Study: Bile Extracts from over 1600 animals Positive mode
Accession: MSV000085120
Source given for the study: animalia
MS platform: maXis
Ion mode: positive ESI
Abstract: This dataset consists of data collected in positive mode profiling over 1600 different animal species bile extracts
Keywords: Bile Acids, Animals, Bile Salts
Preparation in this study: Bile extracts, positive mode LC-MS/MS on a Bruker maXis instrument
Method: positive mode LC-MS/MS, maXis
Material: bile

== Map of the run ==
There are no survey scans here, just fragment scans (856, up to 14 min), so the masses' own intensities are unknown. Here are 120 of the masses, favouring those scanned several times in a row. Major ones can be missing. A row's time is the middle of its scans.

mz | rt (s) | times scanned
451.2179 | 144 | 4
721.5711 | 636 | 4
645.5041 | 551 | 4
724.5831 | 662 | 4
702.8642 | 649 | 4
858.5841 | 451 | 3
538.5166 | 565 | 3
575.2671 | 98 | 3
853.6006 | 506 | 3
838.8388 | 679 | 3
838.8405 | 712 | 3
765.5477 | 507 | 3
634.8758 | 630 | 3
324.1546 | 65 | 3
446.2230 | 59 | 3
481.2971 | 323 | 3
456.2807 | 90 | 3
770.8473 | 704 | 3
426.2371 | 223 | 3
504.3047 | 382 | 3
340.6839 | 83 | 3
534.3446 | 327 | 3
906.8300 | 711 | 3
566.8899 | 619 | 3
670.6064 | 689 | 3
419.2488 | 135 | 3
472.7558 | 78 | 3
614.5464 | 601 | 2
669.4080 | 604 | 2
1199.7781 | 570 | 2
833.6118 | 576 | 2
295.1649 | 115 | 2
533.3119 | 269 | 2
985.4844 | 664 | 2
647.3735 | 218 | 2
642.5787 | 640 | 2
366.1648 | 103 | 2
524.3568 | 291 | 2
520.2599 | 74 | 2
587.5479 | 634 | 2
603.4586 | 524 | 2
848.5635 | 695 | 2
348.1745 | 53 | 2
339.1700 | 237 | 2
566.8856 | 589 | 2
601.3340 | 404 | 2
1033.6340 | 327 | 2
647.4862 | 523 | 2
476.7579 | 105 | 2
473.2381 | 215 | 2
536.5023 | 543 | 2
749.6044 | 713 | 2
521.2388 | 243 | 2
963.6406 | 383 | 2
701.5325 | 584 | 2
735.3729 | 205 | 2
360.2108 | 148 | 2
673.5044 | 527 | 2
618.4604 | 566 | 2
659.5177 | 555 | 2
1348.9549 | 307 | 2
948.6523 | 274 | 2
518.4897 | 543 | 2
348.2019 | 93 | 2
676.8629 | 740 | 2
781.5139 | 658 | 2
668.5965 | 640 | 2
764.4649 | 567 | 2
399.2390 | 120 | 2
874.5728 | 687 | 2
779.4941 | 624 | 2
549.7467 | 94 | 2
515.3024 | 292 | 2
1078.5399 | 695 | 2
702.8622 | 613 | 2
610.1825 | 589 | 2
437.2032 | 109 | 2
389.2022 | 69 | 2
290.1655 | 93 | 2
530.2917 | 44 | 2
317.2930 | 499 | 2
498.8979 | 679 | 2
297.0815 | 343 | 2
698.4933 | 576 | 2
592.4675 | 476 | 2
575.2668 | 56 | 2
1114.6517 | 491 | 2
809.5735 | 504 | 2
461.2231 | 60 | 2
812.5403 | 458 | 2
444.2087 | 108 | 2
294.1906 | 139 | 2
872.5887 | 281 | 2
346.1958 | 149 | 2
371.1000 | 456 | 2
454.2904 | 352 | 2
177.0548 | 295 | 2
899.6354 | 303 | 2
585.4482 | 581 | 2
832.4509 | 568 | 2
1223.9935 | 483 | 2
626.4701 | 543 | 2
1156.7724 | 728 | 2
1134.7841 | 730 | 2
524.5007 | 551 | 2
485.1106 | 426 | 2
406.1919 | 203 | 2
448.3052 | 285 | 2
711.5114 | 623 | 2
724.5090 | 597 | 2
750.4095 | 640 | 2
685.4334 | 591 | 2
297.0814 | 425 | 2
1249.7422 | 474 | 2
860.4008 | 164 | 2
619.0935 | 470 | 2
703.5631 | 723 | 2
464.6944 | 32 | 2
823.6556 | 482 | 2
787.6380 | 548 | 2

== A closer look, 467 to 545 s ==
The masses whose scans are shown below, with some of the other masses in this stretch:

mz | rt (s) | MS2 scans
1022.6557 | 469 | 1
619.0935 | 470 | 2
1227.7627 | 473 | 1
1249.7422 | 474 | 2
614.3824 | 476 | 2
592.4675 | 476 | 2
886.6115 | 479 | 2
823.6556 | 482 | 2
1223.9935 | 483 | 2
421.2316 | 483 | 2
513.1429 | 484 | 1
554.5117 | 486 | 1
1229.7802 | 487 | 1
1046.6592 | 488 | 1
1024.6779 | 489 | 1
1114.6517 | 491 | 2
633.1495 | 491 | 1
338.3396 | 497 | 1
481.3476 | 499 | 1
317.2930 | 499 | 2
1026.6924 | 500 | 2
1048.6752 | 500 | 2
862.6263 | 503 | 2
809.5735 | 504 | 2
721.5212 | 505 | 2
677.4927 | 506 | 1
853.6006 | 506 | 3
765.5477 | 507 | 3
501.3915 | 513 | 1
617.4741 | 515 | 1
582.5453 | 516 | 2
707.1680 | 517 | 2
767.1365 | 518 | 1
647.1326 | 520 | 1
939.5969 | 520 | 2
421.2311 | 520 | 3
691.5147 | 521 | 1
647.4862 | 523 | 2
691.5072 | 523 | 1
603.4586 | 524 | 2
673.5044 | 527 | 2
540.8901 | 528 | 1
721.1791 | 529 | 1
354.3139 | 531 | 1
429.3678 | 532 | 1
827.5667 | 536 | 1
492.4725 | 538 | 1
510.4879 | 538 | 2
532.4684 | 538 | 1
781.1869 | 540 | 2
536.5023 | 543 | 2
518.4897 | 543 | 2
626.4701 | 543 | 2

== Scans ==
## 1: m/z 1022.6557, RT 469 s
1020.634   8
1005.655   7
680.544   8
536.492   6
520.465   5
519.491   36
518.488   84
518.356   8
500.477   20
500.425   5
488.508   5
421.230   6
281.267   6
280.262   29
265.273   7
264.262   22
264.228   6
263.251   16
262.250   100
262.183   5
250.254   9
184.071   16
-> The ion is C52H96NO18+. Class: Sphingolipids.
Peaks: 250.254: C17H32N+ | 280.262: C18H34NO+ | 500.425: C36H54N+ | 680.544: C40H74NO7+

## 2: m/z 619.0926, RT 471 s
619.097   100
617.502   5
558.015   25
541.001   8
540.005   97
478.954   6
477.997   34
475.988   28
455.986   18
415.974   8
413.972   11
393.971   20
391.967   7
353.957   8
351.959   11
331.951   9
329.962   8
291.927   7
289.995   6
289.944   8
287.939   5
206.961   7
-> Likely inorganic or metal-containing ion. A better scan would help confirm this.

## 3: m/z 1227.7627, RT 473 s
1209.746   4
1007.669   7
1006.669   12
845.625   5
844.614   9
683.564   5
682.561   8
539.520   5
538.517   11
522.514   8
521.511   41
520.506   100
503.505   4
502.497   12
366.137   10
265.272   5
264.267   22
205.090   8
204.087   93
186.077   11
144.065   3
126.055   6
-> The ion is C60H111N2O23+. Much of the strong signal is not assigned to this ion.

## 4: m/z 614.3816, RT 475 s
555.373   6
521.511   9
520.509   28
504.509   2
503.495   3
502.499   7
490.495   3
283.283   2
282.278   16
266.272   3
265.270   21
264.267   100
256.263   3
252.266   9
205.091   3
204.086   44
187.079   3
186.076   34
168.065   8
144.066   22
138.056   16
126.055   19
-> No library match. Formula candidates: C39H52NO5+ 0.13. By mass alone: 144.066 C6H10NO3+, 138.056 C7H8NO2+.

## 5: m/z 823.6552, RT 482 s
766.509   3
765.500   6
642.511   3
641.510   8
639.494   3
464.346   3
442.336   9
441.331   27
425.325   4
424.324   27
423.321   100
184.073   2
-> The ion is C54H88NaO4+. Class: Steroids and steroid derivatives.
Peaks: 423.321: C27H44NaO2+ | 441.331: C27H46NaO3+

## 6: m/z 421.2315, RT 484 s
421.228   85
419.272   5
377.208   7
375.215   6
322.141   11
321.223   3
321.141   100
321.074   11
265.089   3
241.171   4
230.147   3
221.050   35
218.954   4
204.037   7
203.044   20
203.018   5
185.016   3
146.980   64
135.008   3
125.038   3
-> [M+Na]+, C18H39O7P, CCCCOCCOP(=O)(OCCOCCCC)OCCOCCCC, Tri(butoxyethyl)phosphate [level 2]. Belongs to Organic acids and derivatives > Organic phosphoric acids and derivatives.
Peaks: 203.044: C6H13NaO4P+ | 321.141: C12H27NaO6P+ | 421.228: C18H39NaO7P+ (precursor)

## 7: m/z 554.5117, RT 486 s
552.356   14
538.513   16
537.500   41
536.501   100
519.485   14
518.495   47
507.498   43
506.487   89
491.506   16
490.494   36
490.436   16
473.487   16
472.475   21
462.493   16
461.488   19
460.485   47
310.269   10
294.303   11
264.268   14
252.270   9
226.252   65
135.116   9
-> C34H68NO4+; most likely C34H67NO4 as [M+H]+. No structure assigned. Class: Sphingolipids.
Peaks: 135.116: C10H15+ | 226.252: C15H32N+ | 252.270: C17H34N+ | 264.268: C18H34N+ | 460.485: C32H62N+ (C2H6O4 lost) | 472.475: C29H62NO3+ (C5H6O lost) | 490.494: C33H64NO+ (CH2O2 + H2O lost) | 518.495: C34H64NO2+ (2 H2O lost) | 536.501: C34H66NO3+ (H2O lost)

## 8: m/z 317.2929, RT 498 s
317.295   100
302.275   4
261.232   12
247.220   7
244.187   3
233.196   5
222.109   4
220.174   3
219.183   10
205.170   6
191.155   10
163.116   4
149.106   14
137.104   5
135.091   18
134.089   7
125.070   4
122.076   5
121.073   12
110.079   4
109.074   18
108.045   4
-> Tentative composition C21H37N2+.

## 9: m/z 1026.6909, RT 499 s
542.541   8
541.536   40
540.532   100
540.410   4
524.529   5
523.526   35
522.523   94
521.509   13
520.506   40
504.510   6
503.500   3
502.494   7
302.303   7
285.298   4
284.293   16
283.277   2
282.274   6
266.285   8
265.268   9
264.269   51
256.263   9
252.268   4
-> The ion is C52H100NO18+. Much of the strong signal is not assigned to this ion.

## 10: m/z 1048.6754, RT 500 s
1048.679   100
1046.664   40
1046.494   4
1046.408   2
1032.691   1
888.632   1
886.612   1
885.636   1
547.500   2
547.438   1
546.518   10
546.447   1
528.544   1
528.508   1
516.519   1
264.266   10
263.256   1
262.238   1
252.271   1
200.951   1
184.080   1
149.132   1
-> The ion is C52H99NNaO18+. Another ion of the same compound would help confirm this.

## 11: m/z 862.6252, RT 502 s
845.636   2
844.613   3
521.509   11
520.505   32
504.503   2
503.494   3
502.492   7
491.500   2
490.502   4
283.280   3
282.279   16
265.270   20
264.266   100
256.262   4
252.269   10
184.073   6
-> Lipid Hex2Cer 18:1;O2/16:0 (C46H87NO13, [M+H]+), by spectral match. Class: dihexosylceramide.
Peaks: 252.269: C17H34N+ | 256.262: C16H34NO+ | 264.266: C18H34N+ | 282.279: C18H36NO+ | 844.613: C46H86NO12+ (H2O lost)

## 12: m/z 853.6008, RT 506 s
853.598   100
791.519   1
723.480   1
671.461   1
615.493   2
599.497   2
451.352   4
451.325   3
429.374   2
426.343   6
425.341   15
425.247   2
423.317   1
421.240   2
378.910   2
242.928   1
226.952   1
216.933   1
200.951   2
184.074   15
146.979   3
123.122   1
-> Tentative composition C47H86N2O9P+.
Peaks: 429.374: C29H49O2+ | 671.461: C37H68O8P+

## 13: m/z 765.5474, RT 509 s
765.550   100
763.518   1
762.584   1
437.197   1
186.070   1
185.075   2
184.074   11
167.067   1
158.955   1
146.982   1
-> Tentative composition C43H78N2O7P+. A better scan would help confirm this.

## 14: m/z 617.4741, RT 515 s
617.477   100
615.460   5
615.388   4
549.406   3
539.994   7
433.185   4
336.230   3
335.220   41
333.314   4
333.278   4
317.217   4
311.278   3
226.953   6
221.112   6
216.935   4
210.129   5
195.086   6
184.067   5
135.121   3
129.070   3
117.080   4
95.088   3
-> C36H66NaO6+; most likely C36H66O6 as [M+Na]+. No structure assigned. Class: Fatty Acyls. A better scan would help confirm this.
Peaks: 129.070: C10H9+ | 195.086: C7H15O6+ | 617.477: C36H66NaO6+ (precursor)

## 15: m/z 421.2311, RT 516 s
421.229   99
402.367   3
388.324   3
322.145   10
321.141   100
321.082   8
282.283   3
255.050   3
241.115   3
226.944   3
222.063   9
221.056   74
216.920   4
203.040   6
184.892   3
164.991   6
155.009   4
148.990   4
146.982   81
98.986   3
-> C18H39NaO7P+; most likely C18H39O7P as [M+Na]+. No structure assigned. Class: Organic phosphoric acids and derivatives.
Possible structures for C18H39O7P [M+Na]+ (probability): Tri(butoxyethyl)phosphate, CCCCOCCOP(=O)(OCCOCCCC)OCCOCCCC 0.17 | none of these 0.83
Peaks: 146.982: C2H5NaO4P+ | 164.991: C2H7NaO5P+ | 321.141: C12H27NaO6P+ | 421.229: C18H39NaO7P+ (precursor)

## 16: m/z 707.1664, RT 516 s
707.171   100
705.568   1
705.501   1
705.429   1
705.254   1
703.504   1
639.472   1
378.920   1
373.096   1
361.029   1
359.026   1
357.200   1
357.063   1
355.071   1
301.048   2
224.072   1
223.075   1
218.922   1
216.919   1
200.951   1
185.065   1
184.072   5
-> Likely siloxane background ion. A better scan would help confirm this.

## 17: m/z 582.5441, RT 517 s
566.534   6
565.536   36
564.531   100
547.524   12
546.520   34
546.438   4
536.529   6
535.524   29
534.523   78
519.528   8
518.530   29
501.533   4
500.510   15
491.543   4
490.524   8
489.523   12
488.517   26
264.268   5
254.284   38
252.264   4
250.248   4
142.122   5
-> A weak lead: Cer 36:1;O3, C36H71NO4, [M+H]+.
Peaks: 142.122: C8H16NO+ | 254.284: C17H36N+ | 264.268: C18H34N+ | 488.517: C34H66N+ (C2H6O4 lost) | 518.530: C35H68NO+ (CH2O2 + H2O lost) | 534.523: C35H68NO2+ (CH4O2 lost) | 546.520: C36H68NO2+ (2 H2O lost) | 564.531: C36H70NO3+ (H2O lost)

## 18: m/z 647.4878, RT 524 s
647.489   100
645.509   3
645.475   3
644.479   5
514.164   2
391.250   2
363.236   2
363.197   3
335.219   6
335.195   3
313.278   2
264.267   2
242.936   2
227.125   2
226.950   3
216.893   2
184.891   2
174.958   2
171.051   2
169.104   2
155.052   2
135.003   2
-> Tentative composition C37H68NaO7+. A better scan would help confirm this.

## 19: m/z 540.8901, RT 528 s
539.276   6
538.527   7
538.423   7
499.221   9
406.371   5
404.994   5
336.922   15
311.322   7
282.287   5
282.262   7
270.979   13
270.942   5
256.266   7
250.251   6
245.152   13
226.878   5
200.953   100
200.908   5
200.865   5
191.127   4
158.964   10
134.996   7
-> Likely inorganic or metal-containing ion. A better scan would help confirm this.

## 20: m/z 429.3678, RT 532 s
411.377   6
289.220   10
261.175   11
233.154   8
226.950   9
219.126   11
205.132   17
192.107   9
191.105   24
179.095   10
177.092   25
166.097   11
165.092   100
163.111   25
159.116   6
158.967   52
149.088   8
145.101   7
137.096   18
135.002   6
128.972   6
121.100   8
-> The ion is C29H49O2+. A better scan would help confirm this.

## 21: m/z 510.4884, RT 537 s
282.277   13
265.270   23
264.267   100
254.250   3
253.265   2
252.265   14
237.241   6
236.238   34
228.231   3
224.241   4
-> [M+H]+ of Cer 32:1;O2, C32H63NO3 (rule-based lipid annotation).
Peaks: 236.238: C16H30N+ | 264.267: C18H34N+ | 282.277: C18H36NO+

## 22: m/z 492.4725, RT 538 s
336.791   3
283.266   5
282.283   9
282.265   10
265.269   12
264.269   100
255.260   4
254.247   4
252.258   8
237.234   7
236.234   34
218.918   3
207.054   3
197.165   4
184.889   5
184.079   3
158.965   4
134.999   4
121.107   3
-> Tentative composition C32H62NO2+. Another ion of the same compound would help confirm this.
Peaks: 254.247: C16H32NO+ | 264.269: C18H34N+

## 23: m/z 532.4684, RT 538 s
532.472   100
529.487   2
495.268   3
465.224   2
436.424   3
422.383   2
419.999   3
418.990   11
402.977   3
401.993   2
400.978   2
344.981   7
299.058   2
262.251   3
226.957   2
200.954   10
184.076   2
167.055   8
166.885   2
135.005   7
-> Comes out with scan 21, and the two masses fit one molecule, C32H63NO3, as [M+H]+ there and [M+Na]+ here. From this scan alone: Tentative composition C34H62NO3+. A better scan would help confirm this.

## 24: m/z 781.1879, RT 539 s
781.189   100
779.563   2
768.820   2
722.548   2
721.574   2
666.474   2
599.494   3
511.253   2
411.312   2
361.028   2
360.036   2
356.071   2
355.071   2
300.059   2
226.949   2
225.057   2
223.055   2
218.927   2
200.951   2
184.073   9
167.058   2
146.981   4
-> Likely siloxane background ion. A better scan would help confirm this.

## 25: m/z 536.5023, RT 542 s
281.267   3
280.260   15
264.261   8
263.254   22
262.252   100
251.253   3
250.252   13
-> A weak lead: Cer 34:2;O2, C34H65NO3, [M+H]+.
Peaks: 250.252: C17H32N+ | 262.252: C18H32N+

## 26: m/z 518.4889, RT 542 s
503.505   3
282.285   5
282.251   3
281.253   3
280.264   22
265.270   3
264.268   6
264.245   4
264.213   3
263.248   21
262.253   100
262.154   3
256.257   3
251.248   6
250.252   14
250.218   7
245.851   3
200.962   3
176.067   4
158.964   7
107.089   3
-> A weak lead: Cer 34:2;O2, C34H65NO3, [M+H-H2O]+. A better scan would help confirm this.
Peaks: 250.252: C17H32N+ | 262.253: C18H32N+ | 264.268: C18H34N+ | 280.264: C18H34NO+

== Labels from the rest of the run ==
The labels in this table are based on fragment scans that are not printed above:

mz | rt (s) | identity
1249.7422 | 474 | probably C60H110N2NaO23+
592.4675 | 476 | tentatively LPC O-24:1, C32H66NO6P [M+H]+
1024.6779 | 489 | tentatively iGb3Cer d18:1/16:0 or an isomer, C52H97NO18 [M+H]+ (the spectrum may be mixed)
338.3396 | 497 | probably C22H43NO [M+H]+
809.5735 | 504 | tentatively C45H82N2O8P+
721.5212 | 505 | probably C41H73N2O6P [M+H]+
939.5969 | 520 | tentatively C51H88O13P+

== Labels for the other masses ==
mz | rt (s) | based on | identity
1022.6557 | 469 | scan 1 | C52H96NO18+
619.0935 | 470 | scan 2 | probably an inorganic or metal-containing ion
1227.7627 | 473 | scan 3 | probably C60H111N2O23+ (the spectrum may be mixed)
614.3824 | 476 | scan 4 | unassigned
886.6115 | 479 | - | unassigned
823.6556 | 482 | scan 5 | C54H88NaO4+
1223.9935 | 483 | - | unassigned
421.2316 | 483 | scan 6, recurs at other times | putatively Tri(butoxyethyl)phosphate, C18H39O7P [M+Na]+, usually a lab contaminant (perhaps background, or a peak's tail)
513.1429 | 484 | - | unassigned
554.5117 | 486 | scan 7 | probably C34H67NO4 [M+H]+
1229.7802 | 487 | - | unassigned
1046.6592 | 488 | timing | probably [M+Na]+ of the molecule that gives 1024.6779 (tentatively iGb3Cer d18:1/16:0 or an isomer)
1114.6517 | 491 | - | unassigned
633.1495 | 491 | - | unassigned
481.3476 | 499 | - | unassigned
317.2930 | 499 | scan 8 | tentatively C21H37N2+
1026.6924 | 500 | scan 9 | probably C52H100NO18+ (the spectrum may be mixed)
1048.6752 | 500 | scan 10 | probably C52H99NNaO18+
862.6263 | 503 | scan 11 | putatively Hex2Cer 18:1;O2/16:0, C46H87NO13 [M+H]+
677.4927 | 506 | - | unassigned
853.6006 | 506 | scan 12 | tentatively C47H86N2O9P+
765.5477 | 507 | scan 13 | tentatively C43H78N2O7P+
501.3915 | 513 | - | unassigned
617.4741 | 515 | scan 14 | probably C36H66O6 [M+Na]+
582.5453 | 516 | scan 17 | tentatively Cer 36:1;O3, C36H71NO4 [M+H]+
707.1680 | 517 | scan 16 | probably a siloxane background ion
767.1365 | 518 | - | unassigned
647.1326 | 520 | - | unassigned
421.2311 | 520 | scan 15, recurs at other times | probably C18H39O7P [M+Na]+ (perhaps background, or a peak's tail)
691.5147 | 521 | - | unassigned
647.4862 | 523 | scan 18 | tentatively C37H68NaO7+
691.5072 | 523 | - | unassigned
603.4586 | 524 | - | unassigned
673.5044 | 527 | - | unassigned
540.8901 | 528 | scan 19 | probably an inorganic or metal-containing ion
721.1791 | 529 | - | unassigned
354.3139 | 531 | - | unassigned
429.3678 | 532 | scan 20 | probably C29H49O2+
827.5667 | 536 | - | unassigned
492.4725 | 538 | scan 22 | tentatively C32H62NO2+
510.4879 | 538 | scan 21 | Cer 32:1;O2, C32H63NO3 [M+H]+
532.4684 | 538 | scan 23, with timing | tentatively C34H62NO3+, though it may just be [M+Na]+ of the molecule that gives 510.4879 (Cer 32:1;O2)
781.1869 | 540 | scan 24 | probably a siloxane background ion
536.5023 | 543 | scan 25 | tentatively Cer 34:2;O2, C34H65NO3 [M+H]+
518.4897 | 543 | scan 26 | tentatively Cer 34:2;O2, C34H65NO3 [M+H-H2O]+
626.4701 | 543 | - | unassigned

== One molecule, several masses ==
- At 489 s, 2 masses probably come from one molecule, tentatively iGb3Cer d18:1/16:0 or an isomer (C52H97NO18): 1024.6779 [M+H]+ and 1046.6592 [M+Na]+.